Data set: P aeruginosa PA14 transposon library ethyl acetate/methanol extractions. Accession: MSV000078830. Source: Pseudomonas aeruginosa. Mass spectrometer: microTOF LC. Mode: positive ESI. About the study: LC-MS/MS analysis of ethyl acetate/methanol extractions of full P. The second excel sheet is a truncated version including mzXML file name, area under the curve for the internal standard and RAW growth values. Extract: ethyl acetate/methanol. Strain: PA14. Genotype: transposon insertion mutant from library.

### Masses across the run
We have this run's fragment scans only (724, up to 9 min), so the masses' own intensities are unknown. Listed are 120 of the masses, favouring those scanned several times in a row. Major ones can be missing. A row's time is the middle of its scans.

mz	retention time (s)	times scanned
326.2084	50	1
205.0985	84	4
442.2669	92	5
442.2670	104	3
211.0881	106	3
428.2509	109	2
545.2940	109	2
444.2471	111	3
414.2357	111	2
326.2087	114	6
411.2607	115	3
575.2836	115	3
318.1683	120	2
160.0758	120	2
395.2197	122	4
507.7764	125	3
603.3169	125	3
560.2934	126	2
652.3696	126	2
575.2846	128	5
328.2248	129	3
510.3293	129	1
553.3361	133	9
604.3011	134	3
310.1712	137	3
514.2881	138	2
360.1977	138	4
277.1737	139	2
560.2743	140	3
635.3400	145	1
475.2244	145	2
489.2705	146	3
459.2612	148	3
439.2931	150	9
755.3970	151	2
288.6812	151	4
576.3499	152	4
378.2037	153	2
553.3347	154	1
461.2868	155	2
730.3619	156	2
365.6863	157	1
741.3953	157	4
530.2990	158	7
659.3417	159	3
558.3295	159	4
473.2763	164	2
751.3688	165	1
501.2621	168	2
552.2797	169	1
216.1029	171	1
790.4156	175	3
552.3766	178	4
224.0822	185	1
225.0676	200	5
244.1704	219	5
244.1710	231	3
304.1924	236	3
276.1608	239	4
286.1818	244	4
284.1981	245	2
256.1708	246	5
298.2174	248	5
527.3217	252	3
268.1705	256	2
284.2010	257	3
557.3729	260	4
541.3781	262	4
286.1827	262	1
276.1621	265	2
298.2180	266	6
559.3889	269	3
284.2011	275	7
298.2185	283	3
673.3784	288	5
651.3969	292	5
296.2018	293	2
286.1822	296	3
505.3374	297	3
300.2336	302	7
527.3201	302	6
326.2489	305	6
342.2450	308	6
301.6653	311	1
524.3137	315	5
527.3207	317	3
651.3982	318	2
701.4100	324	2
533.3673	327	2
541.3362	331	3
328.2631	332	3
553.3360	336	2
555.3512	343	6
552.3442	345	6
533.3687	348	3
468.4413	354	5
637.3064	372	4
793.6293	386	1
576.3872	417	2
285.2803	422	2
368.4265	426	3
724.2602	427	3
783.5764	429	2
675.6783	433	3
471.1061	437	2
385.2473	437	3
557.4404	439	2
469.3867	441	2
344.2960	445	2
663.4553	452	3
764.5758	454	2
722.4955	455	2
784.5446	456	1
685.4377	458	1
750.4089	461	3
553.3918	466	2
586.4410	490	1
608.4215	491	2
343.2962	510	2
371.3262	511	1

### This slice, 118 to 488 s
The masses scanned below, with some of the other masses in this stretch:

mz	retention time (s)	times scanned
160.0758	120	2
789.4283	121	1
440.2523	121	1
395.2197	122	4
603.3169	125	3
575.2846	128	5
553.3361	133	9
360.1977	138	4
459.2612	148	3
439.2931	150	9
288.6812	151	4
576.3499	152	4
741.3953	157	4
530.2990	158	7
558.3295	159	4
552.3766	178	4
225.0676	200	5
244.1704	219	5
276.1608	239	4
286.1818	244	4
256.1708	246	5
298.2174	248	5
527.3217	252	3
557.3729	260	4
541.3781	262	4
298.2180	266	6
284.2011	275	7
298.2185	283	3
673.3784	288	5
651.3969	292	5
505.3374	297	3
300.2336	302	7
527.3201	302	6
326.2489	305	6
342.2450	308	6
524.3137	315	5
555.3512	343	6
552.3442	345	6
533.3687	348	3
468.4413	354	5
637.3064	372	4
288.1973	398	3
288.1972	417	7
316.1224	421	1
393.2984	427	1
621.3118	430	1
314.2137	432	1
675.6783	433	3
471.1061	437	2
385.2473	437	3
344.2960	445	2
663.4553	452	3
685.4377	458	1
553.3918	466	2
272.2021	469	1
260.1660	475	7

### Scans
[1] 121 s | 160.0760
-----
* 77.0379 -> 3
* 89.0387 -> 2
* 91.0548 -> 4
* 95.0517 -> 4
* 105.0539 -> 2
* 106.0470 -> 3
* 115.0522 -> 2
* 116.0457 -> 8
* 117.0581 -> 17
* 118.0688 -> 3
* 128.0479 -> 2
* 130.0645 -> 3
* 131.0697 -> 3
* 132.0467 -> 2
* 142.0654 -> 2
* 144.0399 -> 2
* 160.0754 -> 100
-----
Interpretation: Likely formula C10H9NO ([M+H]+, ion C10H10NO+). Confidence 0.81.
Fragment ions:
  77.0379 = C6H5+ (loss of C4H5NO)
  89.0387 = C7H5+ (loss of C3H5NO)
  91.0548 = C7H7+ (loss of C3H3NO)
  128.0479 = C9H6N+ (loss of CH4O)
  130.0645 = C9H8N+ (loss of CH2O)
  142.0654 = C10H8N+ (loss of H2O)
  160.0754 = precursor

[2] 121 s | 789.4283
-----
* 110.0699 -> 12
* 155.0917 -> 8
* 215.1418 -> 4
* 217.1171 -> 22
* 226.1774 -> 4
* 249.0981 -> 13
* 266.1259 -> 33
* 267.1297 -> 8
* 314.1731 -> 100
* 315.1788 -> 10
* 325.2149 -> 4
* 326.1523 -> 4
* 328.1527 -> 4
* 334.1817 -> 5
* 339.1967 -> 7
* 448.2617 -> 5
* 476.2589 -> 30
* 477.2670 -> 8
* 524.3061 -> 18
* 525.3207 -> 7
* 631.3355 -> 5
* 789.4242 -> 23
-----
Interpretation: Likely formula C36H56N10O10 ([M+H]+, ion C36H57N10O10+). Confidence 0.79.
Fragment ions:
  110.0699 = C5H8N3+
  155.0917 = C6H11N4O+
  215.1418 = C15H19O+
  226.1774 = C9H20N7+
  789.4242 = precursor
Chance of each structure for C36H56N10O10 [M+H]+:
  CCC(C)C(NC(=O)C1CCCN1C(=O)C(CCC(N)=O)NC(=O)C(N)Cc1cnc[nH]1)C(=O)N1CCCC1C(=O)N1CCCC1C(=O)NC(C(=O)O)C(C)O (in silico), p=0.08
  CC(C)CC(NC(=O)C1CCCN1C(=O)C(CCC(N)=O)NC(=O)C(N)Cc1cnc[nH]1)C(=O)N1CCCC1C(=O)N1CCCC1C(=O)NC(C(=O)O)C(C)O (in silico), p=0.06
  not listed, p=0.86

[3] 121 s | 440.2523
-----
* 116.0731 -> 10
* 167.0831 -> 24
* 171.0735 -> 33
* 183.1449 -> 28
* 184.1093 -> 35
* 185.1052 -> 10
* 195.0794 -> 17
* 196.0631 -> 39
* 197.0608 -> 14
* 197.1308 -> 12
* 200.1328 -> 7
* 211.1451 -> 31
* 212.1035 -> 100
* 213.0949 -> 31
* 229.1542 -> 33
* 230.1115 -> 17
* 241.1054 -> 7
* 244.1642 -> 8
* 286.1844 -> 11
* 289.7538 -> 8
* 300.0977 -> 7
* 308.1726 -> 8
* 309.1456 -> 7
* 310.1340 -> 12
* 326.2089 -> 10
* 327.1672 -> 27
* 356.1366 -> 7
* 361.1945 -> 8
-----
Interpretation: Likely formula C20H33N5O6 ([M+H]+, ion C20H34N5O6+). This scan alone may not settle the call. Confidence 0.89.
Fragment ions:
  167.0831 = C8H11N2O2+
  195.0794 = C14H11O+
  197.0608 = C13H9O2+
  197.1308 = C15H17+
  211.1451 = C11H19N2O2+
  212.1035 = C9H14N3O3+
  229.1542 = C11H21N2O3+
  244.1642 = C11H22N3O3+
  286.1844 = C12H24N5O3+
  309.1456 = C15H21N2O5+
  326.2089 = C16H28N3O4+
Chance of each structure for C20H33N5O6 [M+H]+:
  CCC(C)C(N)C(=O)N1CCCC1C(=O)NC(CC(N)=O)C(=O)N1CCCC1C(=O)O (in silico), p=0.05
  CC(C)CC(N)C(=O)N1CCCC1C(=O)NC(CC(N)=O)C(=O)N1CCCC1C(=O)O (in silico), p=0.05
  not listed, p=0.90

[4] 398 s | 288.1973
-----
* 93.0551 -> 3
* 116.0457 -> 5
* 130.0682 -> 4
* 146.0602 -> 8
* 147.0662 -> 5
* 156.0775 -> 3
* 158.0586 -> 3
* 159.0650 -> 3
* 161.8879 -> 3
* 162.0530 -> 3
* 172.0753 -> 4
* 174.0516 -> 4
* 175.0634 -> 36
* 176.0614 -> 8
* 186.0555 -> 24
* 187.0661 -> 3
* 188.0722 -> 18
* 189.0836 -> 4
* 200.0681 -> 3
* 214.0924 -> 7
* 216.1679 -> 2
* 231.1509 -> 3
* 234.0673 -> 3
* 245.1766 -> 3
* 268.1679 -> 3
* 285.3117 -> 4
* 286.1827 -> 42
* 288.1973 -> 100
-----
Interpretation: Composition C18H26NO2+; not identified further.

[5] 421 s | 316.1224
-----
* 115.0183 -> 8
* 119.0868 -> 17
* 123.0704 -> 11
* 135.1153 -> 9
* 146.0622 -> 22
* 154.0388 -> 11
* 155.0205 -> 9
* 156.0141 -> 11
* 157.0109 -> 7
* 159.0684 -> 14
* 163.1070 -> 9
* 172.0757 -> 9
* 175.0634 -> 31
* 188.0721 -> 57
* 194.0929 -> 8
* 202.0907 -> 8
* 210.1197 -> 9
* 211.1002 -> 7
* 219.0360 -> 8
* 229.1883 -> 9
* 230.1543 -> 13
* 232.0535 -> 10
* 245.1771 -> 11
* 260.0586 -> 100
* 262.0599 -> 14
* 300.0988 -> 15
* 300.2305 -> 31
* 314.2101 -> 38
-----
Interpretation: Tentatively Bumetrizole, Cc1cc(-n2nc3ccc(Cl)cc3n2)c(O)c(C(C)(C)C)c1 (C17H18ClN3O, [M+H]+). Confidence 0.58.
Fragment ions:
  119.0868 = C9H11+
  135.1153 = C10H15+
  159.0684 = C7H12ClN2+
  172.0757 = C11H10NO+
  175.0634 = C7H12ClN2O+
  211.1002 = C11H16ClN2+
  232.0535 = C13H11ClNO+ (loss of C4H8N2)
  260.0586 = C13H11ClN3O+ (loss of C4H8)
Chance of each structure for C17H18ClN3O [M+H]+:
  Bumetrizole, Cc1cc(-n2nc3ccc(Cl)cc3n2)c(O)c(C(C)(C)C)c1, p=0.58
  not listed, p=0.42

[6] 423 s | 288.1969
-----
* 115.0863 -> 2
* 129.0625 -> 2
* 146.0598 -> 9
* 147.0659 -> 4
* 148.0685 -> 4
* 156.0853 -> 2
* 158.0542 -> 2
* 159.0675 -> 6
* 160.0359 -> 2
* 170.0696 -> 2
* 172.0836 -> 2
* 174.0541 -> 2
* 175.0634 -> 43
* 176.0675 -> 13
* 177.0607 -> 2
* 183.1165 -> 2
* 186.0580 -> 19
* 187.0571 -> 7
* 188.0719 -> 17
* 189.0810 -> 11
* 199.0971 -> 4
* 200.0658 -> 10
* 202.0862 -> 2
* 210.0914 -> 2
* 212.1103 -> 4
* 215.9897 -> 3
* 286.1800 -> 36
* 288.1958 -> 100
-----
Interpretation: Composition C18H26NO2+; not identified further.

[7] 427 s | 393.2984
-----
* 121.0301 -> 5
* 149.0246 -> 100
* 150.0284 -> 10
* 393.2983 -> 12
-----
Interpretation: Likely formula C22H42O4 ([M+Na]+, ion C22H42NaO4+).

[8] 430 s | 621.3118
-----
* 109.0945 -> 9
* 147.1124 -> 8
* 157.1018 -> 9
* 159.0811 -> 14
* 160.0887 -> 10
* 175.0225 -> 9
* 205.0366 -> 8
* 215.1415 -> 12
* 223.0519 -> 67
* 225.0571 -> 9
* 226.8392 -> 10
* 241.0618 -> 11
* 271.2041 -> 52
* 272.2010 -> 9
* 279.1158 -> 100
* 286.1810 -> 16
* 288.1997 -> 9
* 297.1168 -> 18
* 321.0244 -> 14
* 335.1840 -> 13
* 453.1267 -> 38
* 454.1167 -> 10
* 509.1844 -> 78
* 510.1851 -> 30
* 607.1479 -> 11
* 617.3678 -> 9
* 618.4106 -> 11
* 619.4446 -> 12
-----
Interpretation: Likely formula C33H50O7P2 ([M+H]+, ion C33H51O7P2+). This scan alone may not settle the call. Confidence 0.81.
Fragment ions:
  157.1018 = C12H13+
  159.0811 = C11H11O+
  215.1415 = C15H19O+
  271.2041 = C19H27O+
  453.1267 = C21H27O7P2+
  509.1844 = C25H35O7P2+
Chance of each structure for C33H50O7P2 [M+H]+:
  CC(C)(C)c1ccc(OP2OCC3(CO2)COP(=O)(Oc2ccc(C(C)(C)C)cc2C(C)(C)C)OC3)c(C(C)(C)C)c1, p=0.10
  not listed, p=0.90

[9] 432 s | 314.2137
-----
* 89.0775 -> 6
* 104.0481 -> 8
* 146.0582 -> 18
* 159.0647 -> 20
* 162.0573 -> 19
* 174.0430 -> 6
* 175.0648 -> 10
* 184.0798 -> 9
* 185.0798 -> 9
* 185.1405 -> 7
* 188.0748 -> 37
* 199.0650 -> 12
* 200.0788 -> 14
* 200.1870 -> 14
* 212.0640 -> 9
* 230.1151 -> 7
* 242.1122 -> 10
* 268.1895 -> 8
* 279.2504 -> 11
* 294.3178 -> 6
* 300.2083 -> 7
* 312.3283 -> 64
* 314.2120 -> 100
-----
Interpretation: Ion formula probably C20H28NO2+. This scan alone may not settle the call. Some main peaks are unassigned, so the spectrum may be mixed.

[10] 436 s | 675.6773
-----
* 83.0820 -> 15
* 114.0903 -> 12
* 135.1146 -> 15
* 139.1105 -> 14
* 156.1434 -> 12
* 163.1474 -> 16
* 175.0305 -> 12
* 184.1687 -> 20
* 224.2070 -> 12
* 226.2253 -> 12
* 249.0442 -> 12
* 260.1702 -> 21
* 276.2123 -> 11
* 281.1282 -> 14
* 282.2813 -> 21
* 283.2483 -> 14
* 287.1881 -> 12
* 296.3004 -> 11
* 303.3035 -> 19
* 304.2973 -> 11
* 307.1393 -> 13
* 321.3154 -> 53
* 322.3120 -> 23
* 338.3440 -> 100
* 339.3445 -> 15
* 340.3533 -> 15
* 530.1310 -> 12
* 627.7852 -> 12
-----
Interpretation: Composition C44H87N2O2+; not identified further. This scan alone may not settle the call. Confidence 0.90.
Fragment ions:
  114.0903 = C6H12NO+
  135.1146 = C5H15N2O2+
  139.1105 = C9H15O+
  163.1474 = C12H19+
  184.1687 = C11H22NO+
  282.2813 = C18H36NO+
  304.2973 = C21H38N+
  321.3154 = C22H41O+
  322.3120 = C21H40NO+
  338.3440 = C22H44NO+
  340.3533 = C22H46NO+

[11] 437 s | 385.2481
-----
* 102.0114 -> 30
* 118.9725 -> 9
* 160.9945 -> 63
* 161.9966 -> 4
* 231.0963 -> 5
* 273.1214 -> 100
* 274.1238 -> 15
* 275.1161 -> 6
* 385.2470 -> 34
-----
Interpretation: Likely formula C19H36N4S2 ([M+H]+, ion C19H37N4S2+). Confidence 0.71.
Fragment ions:
  118.9725 = C2H3N2S2+
  231.0963 = C10H19N2S2+
  273.1214 = C11H21N4S2+
  385.2470 = precursor
Chance of each structure for C19H36N4S2 [M+H]+:
  6-(dioctylamino)-1H-1,3,5-triazine-2,4-dithione, CCCCCCCCN(CCCCCCCC)c1nc(=S)[nH]c(=S)[nH]1, p=0.10
  6-[bis(2-ethylhexyl)amino]-1H-1,3,5-triazine-2,4-dithione, CCCCC(CC)CN(CC(CC)CCCC)c1nc(=S)[nH]c(=S)[nH]1, p=0.06
  not listed, p=0.84

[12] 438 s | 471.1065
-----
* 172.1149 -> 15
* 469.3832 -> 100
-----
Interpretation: Ion formula probably C26H16N4NaO4+. This ion alone may not settle the call. Some main peaks are unassigned, so the spectrum may be mixed.

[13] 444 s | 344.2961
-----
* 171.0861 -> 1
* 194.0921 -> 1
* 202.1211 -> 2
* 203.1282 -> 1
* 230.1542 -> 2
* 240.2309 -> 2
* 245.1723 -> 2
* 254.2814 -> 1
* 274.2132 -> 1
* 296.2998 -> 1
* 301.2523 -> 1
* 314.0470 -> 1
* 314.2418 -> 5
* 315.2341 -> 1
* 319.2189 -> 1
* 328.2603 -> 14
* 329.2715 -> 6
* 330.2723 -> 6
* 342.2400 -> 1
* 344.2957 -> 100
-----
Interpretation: Ion formula probably C23H38NO+. Confidence 0.64.
Fragment ions:
  202.1211 = C13H16NO+
  230.1542 = C15H20NO+
  240.2309 = C15H30NO+
  274.2132 = C18H28NO+ (loss of C5H10)
  301.2523 = C21H33O+ (loss of C2H5N)
  328.2603 = C22H34NO+ (loss of CH4)
  344.2957 = precursor

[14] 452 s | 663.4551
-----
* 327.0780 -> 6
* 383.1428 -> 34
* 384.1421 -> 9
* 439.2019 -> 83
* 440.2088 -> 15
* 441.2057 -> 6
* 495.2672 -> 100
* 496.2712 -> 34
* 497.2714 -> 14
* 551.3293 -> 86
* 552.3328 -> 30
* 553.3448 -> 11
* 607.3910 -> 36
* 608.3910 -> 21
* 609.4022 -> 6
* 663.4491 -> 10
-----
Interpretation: [M+H]+ of C42H63O4P, probably Tris(2,4-di-tert-butylphenyl)phosphate, CC(C)(C)c1ccc(OP(=O)(Oc2ccc(C(C)(C)C)cc2C(C)(C)C)Oc2ccc(C(C)(C)C)cc2C(C)(C)C)c(C(C)(C)C)c1. Confidence 0.83.
Fragment ions:
  383.1428 = C22H24O4P+
  439.2019 = C26H32O4P+
  495.2672 = C30H40O4P+
  551.3293 = C34H48O4P+
  553.3448 = C34H50O4P+
  607.3910 = C38H56O4P+ (loss of C4H8)
  609.4022 = C38H58O4P+ (loss of C4H6)
  663.4491 = precursor
Chance of each structure for C42H63O4P [M+H]+:
  Tris(2,4-di-tert-butylphenyl)phosphate, CC(C)(C)c1ccc(OP(=O)(Oc2ccc(C(C)(C)C)cc2C(C)(C)C)Oc2ccc(C(C)(C)C)cc2C(C)(C)C)c(C(C)(C)C)c1, p=0.83
  not listed, p=0.17

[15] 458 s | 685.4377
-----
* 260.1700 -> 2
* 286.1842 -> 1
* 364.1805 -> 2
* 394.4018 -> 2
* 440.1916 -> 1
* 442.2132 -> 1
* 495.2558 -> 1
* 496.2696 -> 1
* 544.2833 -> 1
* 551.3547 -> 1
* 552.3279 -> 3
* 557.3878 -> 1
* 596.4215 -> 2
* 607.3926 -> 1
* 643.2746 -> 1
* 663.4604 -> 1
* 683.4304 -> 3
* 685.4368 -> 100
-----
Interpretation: Ion formula probably C42H63NaO4P+. This ion alone may not settle the call.

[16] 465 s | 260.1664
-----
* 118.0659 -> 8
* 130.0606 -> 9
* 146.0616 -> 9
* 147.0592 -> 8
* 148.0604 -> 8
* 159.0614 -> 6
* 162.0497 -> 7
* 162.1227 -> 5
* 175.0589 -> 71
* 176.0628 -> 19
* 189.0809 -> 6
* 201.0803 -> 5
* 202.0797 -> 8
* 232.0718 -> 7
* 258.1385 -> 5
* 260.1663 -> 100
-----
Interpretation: Reads as calcium adduct ion (CaC15H26N+). Confidence 0.72.

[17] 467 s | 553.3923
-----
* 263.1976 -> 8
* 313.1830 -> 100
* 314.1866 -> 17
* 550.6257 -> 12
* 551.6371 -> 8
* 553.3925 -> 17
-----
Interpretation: Ion formula probably C30H58NaO5S+. Confidence 0.71.
Chance of each structure for C30H58O5S [M+Na]+:
  Didodecyl 3,3'-sulphinylbispropionate, CCCCCCCCCCCCOC(=O)CC[S+]([O-])CCC(=O)OCCCCCCCCCCCC, p=0.37
  not listed, p=0.63

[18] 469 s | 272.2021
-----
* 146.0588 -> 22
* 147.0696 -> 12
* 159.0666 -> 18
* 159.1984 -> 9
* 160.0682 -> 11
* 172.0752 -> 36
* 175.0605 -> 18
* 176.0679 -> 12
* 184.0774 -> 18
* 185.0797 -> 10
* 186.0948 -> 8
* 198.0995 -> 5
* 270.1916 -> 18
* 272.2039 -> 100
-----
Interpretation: Likely formula C18H25NO ([M+H]+, ion C18H26NO+).

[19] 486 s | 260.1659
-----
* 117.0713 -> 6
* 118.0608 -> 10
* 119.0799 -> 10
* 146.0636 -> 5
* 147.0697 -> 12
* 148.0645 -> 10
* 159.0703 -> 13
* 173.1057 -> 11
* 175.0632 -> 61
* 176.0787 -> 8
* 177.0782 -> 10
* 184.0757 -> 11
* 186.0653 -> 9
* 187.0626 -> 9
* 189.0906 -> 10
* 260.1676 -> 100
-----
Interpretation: Tentatively 2-heptyl-3-hydroxy-4(1H)-Quinolone, CCCCCCCc1nc2ccccc2c(O)c1O (C16H21NO2, [M+H]+). Confidence 0.52.
Fragment ions:
  117.0713 = C9H9+
  189.0906 = C12H13O2+ (loss of C4H9N)
Chance of each structure for C16H21NO2 [M+H]+:
  2-heptyl-3-hydroxy-4(1H)-Quinolone, CCCCCCCc1nc2ccccc2c(O)c1O, p=0.52
  not listed, p=0.48

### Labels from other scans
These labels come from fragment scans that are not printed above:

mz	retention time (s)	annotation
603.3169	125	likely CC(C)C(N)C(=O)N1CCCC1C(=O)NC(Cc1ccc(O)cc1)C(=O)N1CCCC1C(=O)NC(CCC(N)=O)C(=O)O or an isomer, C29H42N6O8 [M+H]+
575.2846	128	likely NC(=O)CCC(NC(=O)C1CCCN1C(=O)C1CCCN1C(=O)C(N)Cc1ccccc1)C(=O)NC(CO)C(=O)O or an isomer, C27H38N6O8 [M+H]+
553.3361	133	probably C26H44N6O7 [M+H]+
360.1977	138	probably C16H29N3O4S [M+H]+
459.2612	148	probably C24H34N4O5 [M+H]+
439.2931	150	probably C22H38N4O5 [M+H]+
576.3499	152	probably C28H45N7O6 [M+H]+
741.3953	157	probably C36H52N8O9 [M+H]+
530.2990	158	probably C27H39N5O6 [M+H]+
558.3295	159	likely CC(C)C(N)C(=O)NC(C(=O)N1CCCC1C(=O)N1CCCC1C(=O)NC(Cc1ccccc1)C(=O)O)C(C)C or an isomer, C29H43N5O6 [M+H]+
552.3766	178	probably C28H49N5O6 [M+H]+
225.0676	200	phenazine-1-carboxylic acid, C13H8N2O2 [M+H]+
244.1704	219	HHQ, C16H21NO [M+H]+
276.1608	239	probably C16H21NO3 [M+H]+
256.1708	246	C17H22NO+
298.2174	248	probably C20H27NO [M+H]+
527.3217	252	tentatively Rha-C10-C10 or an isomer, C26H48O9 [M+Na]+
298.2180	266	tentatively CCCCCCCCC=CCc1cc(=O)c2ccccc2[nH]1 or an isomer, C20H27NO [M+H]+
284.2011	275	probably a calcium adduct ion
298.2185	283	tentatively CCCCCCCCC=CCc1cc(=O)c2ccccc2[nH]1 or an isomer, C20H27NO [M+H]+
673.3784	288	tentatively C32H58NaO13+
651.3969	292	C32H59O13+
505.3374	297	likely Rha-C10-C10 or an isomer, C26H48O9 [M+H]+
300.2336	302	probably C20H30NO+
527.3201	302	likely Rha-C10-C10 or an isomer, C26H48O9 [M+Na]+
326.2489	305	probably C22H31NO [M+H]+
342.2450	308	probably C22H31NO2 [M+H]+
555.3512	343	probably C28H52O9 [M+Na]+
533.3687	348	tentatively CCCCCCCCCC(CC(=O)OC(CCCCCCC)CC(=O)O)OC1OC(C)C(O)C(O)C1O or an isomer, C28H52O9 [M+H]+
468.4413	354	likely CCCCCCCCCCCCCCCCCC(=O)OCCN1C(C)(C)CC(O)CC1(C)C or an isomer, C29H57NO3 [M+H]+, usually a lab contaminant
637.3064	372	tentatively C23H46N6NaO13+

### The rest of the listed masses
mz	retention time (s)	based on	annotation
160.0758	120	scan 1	probably C10H9NO [M+H]+
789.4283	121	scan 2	probably C36H56N10O10 [M+H]+
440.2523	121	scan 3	probably C20H33N5O6 [M+H]+
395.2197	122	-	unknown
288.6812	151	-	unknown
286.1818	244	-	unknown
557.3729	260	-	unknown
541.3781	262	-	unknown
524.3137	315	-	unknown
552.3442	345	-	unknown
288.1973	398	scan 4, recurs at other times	probably C18H26NO2+ (perhaps background, or a peak's tail)
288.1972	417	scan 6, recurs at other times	probably C18H26NO2+ (perhaps background, or a peak's tail)
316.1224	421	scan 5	tentatively Bumetrizole, C17H18ClN3O [M+H]+, usually a lab contaminant
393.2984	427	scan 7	probably C22H42O4 [M+Na]+
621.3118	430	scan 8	probably C33H50O7P2 [M+H]+
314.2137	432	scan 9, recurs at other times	tentatively C20H28NO2+ (the spectrum may be mixed) (perhaps background, or a peak's tail)
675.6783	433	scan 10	probably C44H87N2O2+
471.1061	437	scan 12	tentatively C26H16N4NaO4+ (the spectrum may be mixed)
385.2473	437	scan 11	probably C19H36N4S2 [M+H]+
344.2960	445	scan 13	tentatively C23H38NO+
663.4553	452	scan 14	likely Tris(2,4-di-tert-butylphenyl)phosphate, C42H63O4P [M+H]+, usually a lab contaminant
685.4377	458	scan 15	tentatively C42H63NaO4P+
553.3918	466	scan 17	tentatively C30H58NaO5S+
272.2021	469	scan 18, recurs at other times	probably C18H25NO [M+H]+ (perhaps background, or a peak's tail)
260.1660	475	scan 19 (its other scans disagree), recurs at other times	tentatively 2-heptyl-3-hydroxy-4(1H)-Quinolone, C16H21NO2 [M+H]+ (perhaps background, or a peak's tail)